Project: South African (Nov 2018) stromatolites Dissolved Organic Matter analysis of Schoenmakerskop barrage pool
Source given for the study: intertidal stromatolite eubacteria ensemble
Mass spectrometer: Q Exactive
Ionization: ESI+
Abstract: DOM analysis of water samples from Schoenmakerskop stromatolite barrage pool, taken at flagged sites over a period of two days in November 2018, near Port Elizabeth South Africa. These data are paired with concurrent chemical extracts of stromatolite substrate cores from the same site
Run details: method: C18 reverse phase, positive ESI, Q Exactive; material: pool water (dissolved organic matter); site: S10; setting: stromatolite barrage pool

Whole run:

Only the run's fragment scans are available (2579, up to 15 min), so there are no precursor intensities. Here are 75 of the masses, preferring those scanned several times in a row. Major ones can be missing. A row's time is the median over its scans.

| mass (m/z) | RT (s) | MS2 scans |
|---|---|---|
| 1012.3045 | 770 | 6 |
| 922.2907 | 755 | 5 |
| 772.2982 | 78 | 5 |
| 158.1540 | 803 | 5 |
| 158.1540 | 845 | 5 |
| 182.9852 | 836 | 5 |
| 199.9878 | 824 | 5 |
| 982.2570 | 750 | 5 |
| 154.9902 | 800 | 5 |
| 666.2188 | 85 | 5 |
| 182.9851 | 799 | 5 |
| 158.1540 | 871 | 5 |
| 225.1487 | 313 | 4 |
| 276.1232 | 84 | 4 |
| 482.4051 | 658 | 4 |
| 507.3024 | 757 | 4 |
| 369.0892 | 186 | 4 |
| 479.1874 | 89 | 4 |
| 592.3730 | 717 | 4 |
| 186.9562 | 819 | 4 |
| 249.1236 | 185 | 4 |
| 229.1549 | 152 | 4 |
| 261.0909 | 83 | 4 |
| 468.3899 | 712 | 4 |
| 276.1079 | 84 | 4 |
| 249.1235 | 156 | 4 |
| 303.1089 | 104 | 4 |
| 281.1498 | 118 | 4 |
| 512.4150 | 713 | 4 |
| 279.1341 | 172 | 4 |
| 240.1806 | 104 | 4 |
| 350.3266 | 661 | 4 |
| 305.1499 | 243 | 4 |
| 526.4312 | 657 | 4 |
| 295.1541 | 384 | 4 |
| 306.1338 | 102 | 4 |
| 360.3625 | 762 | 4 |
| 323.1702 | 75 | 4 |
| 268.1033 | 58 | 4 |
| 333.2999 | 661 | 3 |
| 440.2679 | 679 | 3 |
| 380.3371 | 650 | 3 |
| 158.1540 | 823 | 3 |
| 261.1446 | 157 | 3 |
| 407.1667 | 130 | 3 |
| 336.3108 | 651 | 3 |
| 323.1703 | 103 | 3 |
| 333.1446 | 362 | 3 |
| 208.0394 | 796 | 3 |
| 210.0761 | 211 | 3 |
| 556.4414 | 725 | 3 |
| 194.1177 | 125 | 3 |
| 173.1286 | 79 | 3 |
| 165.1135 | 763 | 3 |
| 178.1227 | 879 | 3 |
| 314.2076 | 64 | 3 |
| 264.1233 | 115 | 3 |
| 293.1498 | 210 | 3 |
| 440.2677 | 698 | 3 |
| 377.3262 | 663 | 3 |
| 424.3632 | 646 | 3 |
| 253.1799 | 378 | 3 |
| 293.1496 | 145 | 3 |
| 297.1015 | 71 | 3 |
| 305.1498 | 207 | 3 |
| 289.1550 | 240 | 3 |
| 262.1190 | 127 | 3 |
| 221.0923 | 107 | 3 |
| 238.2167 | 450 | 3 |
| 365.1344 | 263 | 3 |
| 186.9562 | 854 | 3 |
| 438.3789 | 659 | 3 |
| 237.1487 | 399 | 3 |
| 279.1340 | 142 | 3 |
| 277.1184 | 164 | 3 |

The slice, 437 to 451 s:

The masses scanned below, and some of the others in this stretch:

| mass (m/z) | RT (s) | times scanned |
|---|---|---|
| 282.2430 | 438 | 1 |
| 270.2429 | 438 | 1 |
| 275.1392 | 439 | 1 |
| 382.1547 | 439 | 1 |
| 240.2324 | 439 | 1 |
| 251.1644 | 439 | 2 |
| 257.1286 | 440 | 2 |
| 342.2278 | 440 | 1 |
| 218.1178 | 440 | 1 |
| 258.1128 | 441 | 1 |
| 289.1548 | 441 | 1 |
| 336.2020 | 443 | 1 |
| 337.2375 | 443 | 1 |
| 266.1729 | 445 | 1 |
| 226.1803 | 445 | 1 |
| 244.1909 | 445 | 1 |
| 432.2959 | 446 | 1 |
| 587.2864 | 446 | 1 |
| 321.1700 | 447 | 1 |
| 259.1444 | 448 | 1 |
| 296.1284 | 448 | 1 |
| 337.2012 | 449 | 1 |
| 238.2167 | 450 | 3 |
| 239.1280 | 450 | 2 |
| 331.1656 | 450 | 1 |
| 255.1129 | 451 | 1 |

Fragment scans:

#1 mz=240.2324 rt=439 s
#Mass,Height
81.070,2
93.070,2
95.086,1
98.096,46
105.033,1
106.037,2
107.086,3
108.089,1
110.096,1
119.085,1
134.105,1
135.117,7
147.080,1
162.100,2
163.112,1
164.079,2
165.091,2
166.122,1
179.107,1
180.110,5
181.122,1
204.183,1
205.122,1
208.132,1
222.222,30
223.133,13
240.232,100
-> Likely formula C15H29NO ([M+H]+, ion C15H30NO+). (p = 0.90).
Annotated peaks:
  m/z 98.096 C6H12N+
  m/z 107.086 C8H11+
  m/z 222.222 C15H28N+ (loss of H2O)
  m/z 240.232 C15H30NO+ (precursor)

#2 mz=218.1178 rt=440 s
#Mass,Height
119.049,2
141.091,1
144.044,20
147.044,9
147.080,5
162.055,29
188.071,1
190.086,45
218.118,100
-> Composition C13H16NO2+; not identified further. (p = 1.00).
Annotated peaks:
  m/z 144.044 C9H6NO+ (loss of C4H10O)
  m/z 147.044 C9H7O2+ (loss of C4H9N)
  m/z 147.080 C10H11O+ (loss of C3H5NO)
  m/z 162.055 C9H8NO2+ (loss of C4H8)
  m/z 190.086 C11H12NO2+ (loss of C2H4)
  m/z 218.118 C13H16NO2+ (precursor)

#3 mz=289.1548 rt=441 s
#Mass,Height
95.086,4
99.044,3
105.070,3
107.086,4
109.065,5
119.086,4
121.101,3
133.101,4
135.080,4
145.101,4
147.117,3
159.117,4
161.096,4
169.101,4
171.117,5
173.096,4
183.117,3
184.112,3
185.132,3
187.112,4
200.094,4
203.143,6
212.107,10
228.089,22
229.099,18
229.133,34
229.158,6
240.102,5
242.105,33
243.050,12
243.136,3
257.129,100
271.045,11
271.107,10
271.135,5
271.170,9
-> Likely formula C16H20N2O3 ([M+H]+, ion C16H21N2O3+). (p = 0.93).
Annotated peaks:
  m/z 109.065 C7H9O+
  m/z 119.086 C9H11+
  m/z 133.101 C10H13+
  m/z 135.080 C9H11O+
  m/z 145.101 C11H13+
  m/z 159.117 C12H15+
  m/z 171.117 C13H15+
  m/z 173.096 C12H13O+
  m/z 203.143 C14H19O+ (loss of C2H2N2O2)
  m/z 212.107 C14H14NO+ (loss of C2H7NO2)
  m/z 228.089 C13H12N2O2+•
  m/z 229.133 C14H17N2O+ (loss of C2H4O2)
  m/z 240.102 C15H14NO2+
  m/z 242.105 C14H14N2O2+•
  m/z 257.129 C15H17N2O2+ (loss of CH4O)

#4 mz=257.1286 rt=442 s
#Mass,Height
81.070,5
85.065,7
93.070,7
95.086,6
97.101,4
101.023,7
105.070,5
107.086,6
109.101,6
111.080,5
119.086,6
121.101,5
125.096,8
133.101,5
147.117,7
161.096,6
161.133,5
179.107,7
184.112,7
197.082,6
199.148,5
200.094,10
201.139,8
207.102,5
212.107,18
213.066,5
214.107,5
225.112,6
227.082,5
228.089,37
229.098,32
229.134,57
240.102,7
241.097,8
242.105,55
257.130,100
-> Composition C15H17N2O2+; not identified further. Possibly formed in the source. (p = 1.00).
Annotated peaks:
  m/z 81.070 C6H9+
  m/z 85.065 C5H9O+
  m/z 93.070 C7H9+
  m/z 95.086 C7H11+
  m/z 97.101 C7H13+
  m/z 105.070 C8H9+
  m/z 107.086 C8H11+
  m/z 109.101 C8H13+
  m/z 111.080 C7H11O+
  m/z 119.086 C9H11+
  m/z 125.096 C8H13O+
  m/z 133.101 C10H13+
  m/z 147.117 C11H15+
  m/z 161.096 C11H13O+ (loss of C4H4N2O)
  m/z 161.133 C12H17+ (loss of C3N2O2)
  m/z 179.107 C11H15O2+ (loss of C4H2N2)
  m/z 184.112 C13H14N+ (loss of C2H3NO2)
  m/z 200.094 C12H12N2O+•
  m/z 201.139 C13H17N2+ (loss of C2O2)
  m/z 212.107 C14H14NO+ (loss of CH3NO)
  m/z 213.066 C12H9N2O2+ (loss of C3H8)
  m/z 227.082 C13H11N2O2+ (loss of C2H6)
  m/z 228.089 C13H12N2O2+•
  m/z 229.134 C14H17N2O+ (loss of CO)
  m/z 240.102 C15H14NO2+ (loss of NH3)
  m/z 241.097 C14H13N2O2+ (loss of CH4)
  m/z 242.105 C14H14N2O2+•
  m/z 257.130 C15H17N2O2+ (precursor)

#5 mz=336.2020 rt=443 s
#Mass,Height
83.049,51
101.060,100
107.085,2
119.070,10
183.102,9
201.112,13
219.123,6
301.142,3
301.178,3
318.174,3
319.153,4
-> Likely formula C15H26O7 ([M+NH4]+, ion C15H30NO7+). (p = 0.97).
Annotated peaks:
  m/z 83.049 C5H7O+
  m/z 101.060 C5H9O2+
  m/z 119.070 C5H11O3+
  m/z 183.102 C10H15O3+
  m/z 201.112 C10H17O4+
  m/z 219.123 C10H19O5+

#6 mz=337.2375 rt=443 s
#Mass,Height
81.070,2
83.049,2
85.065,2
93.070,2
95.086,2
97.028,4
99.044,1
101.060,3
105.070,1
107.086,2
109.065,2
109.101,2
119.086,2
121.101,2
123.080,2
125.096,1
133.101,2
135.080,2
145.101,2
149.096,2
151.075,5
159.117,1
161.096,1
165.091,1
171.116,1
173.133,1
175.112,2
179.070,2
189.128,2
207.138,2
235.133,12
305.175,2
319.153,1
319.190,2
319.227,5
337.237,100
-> Composition C20H33O4+; not identified further. (p = 0.98).
Annotated peaks:
  m/z 81.070 C6H9+
  m/z 83.049 C5H7O+
  m/z 85.065 C5H9O+
  m/z 93.070 C7H9+
  m/z 95.086 C7H11+
  m/z 97.028 C5H5O2+
  m/z 99.044 C5H7O2+
  m/z 101.060 C5H9O2+
  m/z 105.070 C8H9+
  m/z 107.086 C8H11+
  m/z 109.065 C7H9O+
  m/z 109.101 C8H13+
  m/z 119.086 C9H11+
  m/z 123.080 C8H11O+
  m/z 125.096 C8H13O+
  m/z 133.101 C10H13+
  m/z 135.080 C9H11O+
  m/z 145.101 C11H13+
  m/z 149.096 C10H13O+
  m/z 151.075 C9H11O2+
  m/z 159.117 C12H15+
  m/z 161.096 C11H13O+
  m/z 165.091 C10H13O2+
  m/z 171.116 C13H15+
  m/z 173.133 C13H17+
  m/z 175.112 C12H15O+
  m/z 179.070 C10H11O3+
  m/z 189.128 C13H17O+
  m/z 207.138 C13H19O2+
  m/z 235.133 C14H19O3+
  m/z 319.227 C20H31O3+ (loss of H2O)
  m/z 337.237 C20H33O4+ (precursor)

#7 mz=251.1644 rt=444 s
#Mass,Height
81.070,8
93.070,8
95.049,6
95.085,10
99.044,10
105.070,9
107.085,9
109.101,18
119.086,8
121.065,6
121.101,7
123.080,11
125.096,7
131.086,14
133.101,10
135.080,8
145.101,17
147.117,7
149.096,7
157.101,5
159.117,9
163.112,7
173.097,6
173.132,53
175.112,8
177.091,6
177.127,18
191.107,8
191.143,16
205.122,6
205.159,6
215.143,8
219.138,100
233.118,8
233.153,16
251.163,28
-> Likely formula C15H22O3 ([M+H]+, ion C15H23O3+). (p = 0.90).
Annotated peaks:
  m/z 81.070 C6H9+
  m/z 93.070 C7H9+
  m/z 95.049 C6H7O+
  m/z 95.085 C7H11+
  m/z 99.044 C5H7O2+
  m/z 105.070 C8H9+
  m/z 107.085 C8H11+
  m/z 109.101 C8H13+
  m/z 119.086 C9H11+
  m/z 121.065 C8H9O+
  m/z 123.080 C8H11O+
  m/z 125.096 C8H13O+
  m/z 131.086 C10H11+
  m/z 133.101 C10H13+
  m/z 135.080 C9H11O+
  m/z 145.101 C11H13+
  m/z 147.117 C11H15+
  m/z 149.096 C10H13O+
  m/z 157.101 C12H13+
  m/z 159.117 C12H15+ (loss of C3H8O3)
  m/z 163.112 C11H15O+ (loss of C4H8O2)
  m/z 173.097 C12H13O+
  m/z 173.132 C13H17+ (loss of C2H6O3)
  m/z 175.112 C12H15O+ (loss of C3H8O2)
  m/z 177.091 C11H13O2+ (loss of C4H10O)
  m/z 177.127 C12H17O+ (loss of C3H6O2)
  m/z 191.107 C12H15O2+ (loss of C3H8O)
  m/z 191.143 C13H19O+ (loss of C2H4O2)
  m/z 205.122 C13H17O2+ (loss of C2H6O)
  m/z 205.159 C14H21O+ (loss of CH2O2)
  m/z 215.143 C15H19O+ (loss of 2 H2O)
  m/z 219.138 C14H19O2+ (loss of CH4O)
  m/z 233.153 C15H21O2+ (loss of H2O)
  m/z 251.163 C15H23O3+ (precursor)

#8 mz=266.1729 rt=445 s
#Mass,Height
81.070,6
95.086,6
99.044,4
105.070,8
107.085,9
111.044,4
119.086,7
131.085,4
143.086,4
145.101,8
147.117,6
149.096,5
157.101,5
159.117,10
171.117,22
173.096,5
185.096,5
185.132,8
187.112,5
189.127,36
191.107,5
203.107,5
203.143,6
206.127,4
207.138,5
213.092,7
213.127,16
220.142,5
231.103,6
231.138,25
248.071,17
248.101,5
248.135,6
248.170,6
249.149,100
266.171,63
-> By mass alone: 95.086 C7H11+, 81.070 C6H9+.

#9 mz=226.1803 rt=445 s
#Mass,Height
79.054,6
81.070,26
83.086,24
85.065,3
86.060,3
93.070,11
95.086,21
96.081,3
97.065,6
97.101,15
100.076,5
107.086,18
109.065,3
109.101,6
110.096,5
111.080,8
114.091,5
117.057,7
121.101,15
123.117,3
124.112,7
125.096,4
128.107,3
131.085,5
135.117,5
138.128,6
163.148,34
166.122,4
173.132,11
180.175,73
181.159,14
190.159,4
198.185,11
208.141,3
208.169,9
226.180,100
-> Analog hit: Brassylic acid | O=C(O)CCCCCCCCCCCC(=O)O | [M+H-H2O]+ | delta -0.9840 | +HN -O. Ion formula C13H24NO2+. The link is tentative.
Annotated peaks:
  m/z 79.054 C6H7+
  m/z 81.070 C6H9+
  m/z 83.086 C6H11+
  m/z 85.065 C5H9O+
  m/z 93.070 C7H9+
  m/z 95.086 C7H11+
  m/z 96.081 C6H10N+
  m/z 97.065 C6H9O+
  m/z 97.101 C7H13+
  m/z 100.076 C5H10NO+
  m/z 107.086 C8H11+
  m/z 109.101 C8H13+
  m/z 110.096 C7H12N+
  m/z 111.080 C7H11O+
  m/z 114.091 C6H12NO+
  m/z 123.117 C9H15+
  m/z 124.112 C8H14N+
  m/z 125.096 C8H13O+
  m/z 128.107 C7H14NO+ (loss of C6H10O)
  m/z 131.085 C10H11+
  m/z 135.117 C10H15+ (loss of C3H9NO2)
  m/z 138.128 C9H16N+ (loss of C4H8O2)
  m/z 163.148 C12H19+ (loss of CH5NO2)
  m/z 173.132 C13H17+ (loss of 2 H2O + NH3)
  m/z 180.175 C12H22N+ (loss of CH2O2)
  m/z 181.159 C12H21O+ (loss of CH3NO)
  m/z 190.159 C13H20N+ (loss of 2 H2O)
  m/z 208.169 C13H22NO+ (loss of H2O)
  m/z 226.180 C13H24NO2+ (precursor)

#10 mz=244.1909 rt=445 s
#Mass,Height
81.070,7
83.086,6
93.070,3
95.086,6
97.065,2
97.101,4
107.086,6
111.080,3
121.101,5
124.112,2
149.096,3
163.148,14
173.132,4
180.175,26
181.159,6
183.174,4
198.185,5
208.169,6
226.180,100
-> Likely formula C13H25NO3 ([M+H]+, ion C13H26NO3+). (p = 0.99). Likely class: Fatty Acyls.
Possible structures for C13H25NO3 [M+H]+ (probability):
  13-amino-13-oxotridecanoic acid, NC(=O)CCCCCCCCCCCC(=O)O (in silico) 0.21
  none of these 0.79
Annotated peaks:
  m/z 81.070 C6H9+
  m/z 83.086 C6H11+
  m/z 95.086 C7H11+
  m/z 97.101 C7H13+
  m/z 107.086 C8H11+
  m/z 163.148 C12H19+
  m/z 173.132 C13H17+
  m/z 180.175 C12H22N+ (loss of CH2O2 + H2O)
  m/z 181.159 C12H21O+ (loss of CH5NO2)
  m/z 198.185 C12H24NO+ (loss of CH2O2)
  m/z 208.169 C13H22NO+ (loss of 2 H2O)
  m/z 226.180 C13H24NO2+ (loss of H2O)

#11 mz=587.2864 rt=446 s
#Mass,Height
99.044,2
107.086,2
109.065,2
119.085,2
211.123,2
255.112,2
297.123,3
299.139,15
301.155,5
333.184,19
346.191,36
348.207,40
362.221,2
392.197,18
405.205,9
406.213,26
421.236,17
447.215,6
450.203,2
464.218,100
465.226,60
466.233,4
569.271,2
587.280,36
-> Likely formula C33H38N4O6 ([M+H]+, ion C33H39N4O6+). (p = 0.98). Likely class: Tetrapyrroles and derivatives.
Possible structures for C33H38N4O6 [M+H]+ (probability):
  C=CC1=C(C)C(Cc2[nH]c(C=c3[nH]c(=CC4=NC(=O)C(C)C4=CC)c(C)c3CCC(=O)O)c(CCC(=O)O)c2C)NC1=O 0.46
  none of these 0.54
Annotated peaks:
  m/z 299.139 C17H19N2O3+
  m/z 301.155 C17H21N2O3+
  m/z 333.184 C21H23N3O+•
  m/z 346.191 C22H24N3O+
  m/z 348.207 C22H26N3O+
  m/z 392.197 C23H26N3O3+
  m/z 405.205 C26H29O4+
  m/z 406.213 C24H28N3O3+
  m/z 421.236 C27H33O4+
  m/z 464.218 C26H30N3O5+
  m/z 465.226 C28H33O6+
  m/z 587.280 C33H39N4O6+ (precursor)

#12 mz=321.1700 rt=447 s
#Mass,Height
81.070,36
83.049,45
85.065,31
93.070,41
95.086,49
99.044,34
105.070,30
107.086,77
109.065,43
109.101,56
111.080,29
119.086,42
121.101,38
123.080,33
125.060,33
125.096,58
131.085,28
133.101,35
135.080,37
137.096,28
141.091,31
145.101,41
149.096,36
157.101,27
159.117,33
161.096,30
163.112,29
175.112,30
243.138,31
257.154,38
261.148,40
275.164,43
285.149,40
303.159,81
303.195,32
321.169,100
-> Composition C18H25O5+; not identified further. (p = 0.97).
Annotated peaks:
  m/z 81.070 C6H9+
  m/z 83.049 C5H7O+
  m/z 85.065 C5H9O+
  m/z 93.070 C7H9+
  m/z 95.086 C7H11+
  m/z 99.044 C5H7O2+
  m/z 105.070 C8H9+
  m/z 107.086 C8H11+
  m/z 109.065 C7H9O+
  m/z 109.101 C8H13+
  m/z 111.080 C7H11O+
  m/z 119.086 C9H11+
  m/z 123.080 C8H11O+
  m/z 125.060 C7H9O2+
  m/z 125.096 C8H13O+
  m/z 131.085 C10H11+
  m/z 133.101 C10H13+
  m/z 135.080 C9H11O+
  m/z 137.096 C9H13O+
  m/z 141.091 C8H13O2+
  m/z 145.101 C11H13+
  m/z 149.096 C10H13O+
  m/z 157.101 C12H13+
  m/z 159.117 C12H15+
  m/z 161.096 C11H13O+
  m/z 163.112 C11H15O+
  m/z 175.112 C12H15O+
  m/z 243.138 C16H19O2+ (loss of C2H6O3)
  m/z 257.154 C17H21O2+ (loss of CH2O2 + H2O)
  m/z 261.148 C16H21O3+ (loss of C2H4O2)
  m/z 275.164 C17H23O3+ (loss of CH2O2)
  m/z 285.149 C18H21O3+ (loss of 2 H2O)
  m/z 303.159 C18H23O4+ (loss of H2O)
  m/z 321.169 C18H25O5+ (precursor)

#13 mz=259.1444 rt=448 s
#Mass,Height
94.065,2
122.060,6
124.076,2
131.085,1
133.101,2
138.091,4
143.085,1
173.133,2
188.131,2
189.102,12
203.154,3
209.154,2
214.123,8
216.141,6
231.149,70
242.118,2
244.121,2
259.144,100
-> Likely formula C15H18N2O2 ([M+H]+, ion C15H19N2O2+). (p = 0.87).
Annotated peaks:
  m/z 122.060 C7H8NO+
  m/z 138.091 C8H12NO+
  m/z 189.102 C11H13N2O+ (loss of C4H6O)
  m/z 203.154 C13H19N2+ (loss of C2O2)
  m/z 214.123 C14H16NO+ (loss of CH3NO)
  m/z 231.149 C14H19N2O+ (loss of CO)
  m/z 259.144 C15H19N2O2+ (precursor)

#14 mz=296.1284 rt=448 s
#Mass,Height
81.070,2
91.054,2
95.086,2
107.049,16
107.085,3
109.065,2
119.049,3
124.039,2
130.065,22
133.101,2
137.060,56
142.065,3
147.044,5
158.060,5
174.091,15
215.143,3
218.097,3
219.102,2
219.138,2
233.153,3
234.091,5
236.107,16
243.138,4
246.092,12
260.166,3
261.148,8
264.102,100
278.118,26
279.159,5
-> Composition C18H18NO3+; not identified further. (p = 1.00).
Annotated peaks:
  m/z 107.049 C7H7O+
  m/z 130.065 C9H8N+
  m/z 137.060 C8H9O2+
  m/z 147.044 C9H7O2+
  m/z 158.060 C10H8NO+
  m/z 174.091 C11H12NO+
  m/z 234.091 C16H12NO+ (loss of C2H6O2)
  m/z 236.107 C16H14NO+ (loss of C2H4O2)
  m/z 246.092 C17H12NO+
  m/z 264.102 C17H14NO2+ (loss of CH4O)
  m/z 278.118 C18H16NO2+ (loss of H2O)

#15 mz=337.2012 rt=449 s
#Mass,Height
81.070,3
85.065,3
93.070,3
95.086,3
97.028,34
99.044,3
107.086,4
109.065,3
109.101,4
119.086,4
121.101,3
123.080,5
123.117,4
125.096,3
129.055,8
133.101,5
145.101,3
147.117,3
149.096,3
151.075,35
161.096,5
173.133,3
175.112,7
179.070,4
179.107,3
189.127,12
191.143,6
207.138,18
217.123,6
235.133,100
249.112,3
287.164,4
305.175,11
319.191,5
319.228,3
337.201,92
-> Composition C19H29O5+; not identified further. (p = 1.00).
Annotated peaks:
  m/z 97.028 C5H5O2+
  m/z 123.080 C8H11O+
  m/z 129.055 C6H9O3+
  m/z 133.101 C10H13+
  m/z 151.075 C9H11O2+
  m/z 161.096 C11H13O+
  m/z 175.112 C12H15O+
  m/z 179.070 C10H11O3+
  m/z 189.127 C13H17O+
  m/z 191.143 C13H19O+
  m/z 207.138 C13H19O2+
  m/z 217.123 C14H17O2+
  m/z 235.133 C14H19O3+
  m/z 305.175 C18H25O4+ (loss of CH4O)
  m/z 319.191 C19H27O4+ (loss of H2O)
  m/z 337.201 C19H29O5+ (precursor)

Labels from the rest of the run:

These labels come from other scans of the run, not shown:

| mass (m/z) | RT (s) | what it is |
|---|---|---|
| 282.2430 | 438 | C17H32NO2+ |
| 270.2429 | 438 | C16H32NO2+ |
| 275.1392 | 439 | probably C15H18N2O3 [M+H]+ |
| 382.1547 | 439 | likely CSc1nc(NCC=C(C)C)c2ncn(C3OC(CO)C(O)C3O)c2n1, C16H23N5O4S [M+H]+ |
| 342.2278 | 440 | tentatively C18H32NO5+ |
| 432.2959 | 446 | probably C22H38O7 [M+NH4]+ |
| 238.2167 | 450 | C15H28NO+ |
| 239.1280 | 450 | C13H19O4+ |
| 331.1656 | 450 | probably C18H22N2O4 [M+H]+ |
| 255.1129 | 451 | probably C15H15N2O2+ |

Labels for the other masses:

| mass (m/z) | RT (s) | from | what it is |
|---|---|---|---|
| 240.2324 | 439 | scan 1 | probably C15H29NO [M+H]+ |
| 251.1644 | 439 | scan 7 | probably C15H22O3 [M+H]+ |
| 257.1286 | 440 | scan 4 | C15H17N2O2+ |
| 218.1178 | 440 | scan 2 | C13H16NO2+ |
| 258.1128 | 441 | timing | probably [M+H-NH3]+ of the molecule that gives 275.1392 (C15H18N2O3) |
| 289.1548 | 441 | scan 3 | probably C16H20N2O3 [M+H]+ |
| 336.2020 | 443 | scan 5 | probably C15H26O7 [M+NH4]+ |
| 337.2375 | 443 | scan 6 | C20H33O4+ |
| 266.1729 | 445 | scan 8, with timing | probably [M+Na]+ of the molecule that gives 244.1909 (C13H25NO3) |
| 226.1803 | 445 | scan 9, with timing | probably [M+H-H2O]+ of the molecule that gives 244.1909 (C13H25NO3) |
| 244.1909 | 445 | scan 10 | probably C13H25NO3 [M+H]+ |
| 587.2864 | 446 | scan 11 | probably C33H38N4O6 [M+H]+ |
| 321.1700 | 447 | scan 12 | C18H25O5+ |
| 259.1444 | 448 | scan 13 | probably C15H18N2O2 [M+H]+ |
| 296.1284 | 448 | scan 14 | C18H18NO3+ |
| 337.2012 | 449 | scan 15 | C19H29O5+ |

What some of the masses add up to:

- At 439 s, 2 masses probably come from one molecule, C15H18N2O3: 275.1392 [M+H]+ and 258.1128 [M+H-NH3]+.
- At 445 s, 3 masses probably come from one molecule, C13H25NO3: 244.1909 [M+H]+, 266.1729 [M+Na]+ and 226.1803 [M+H-H2O]+.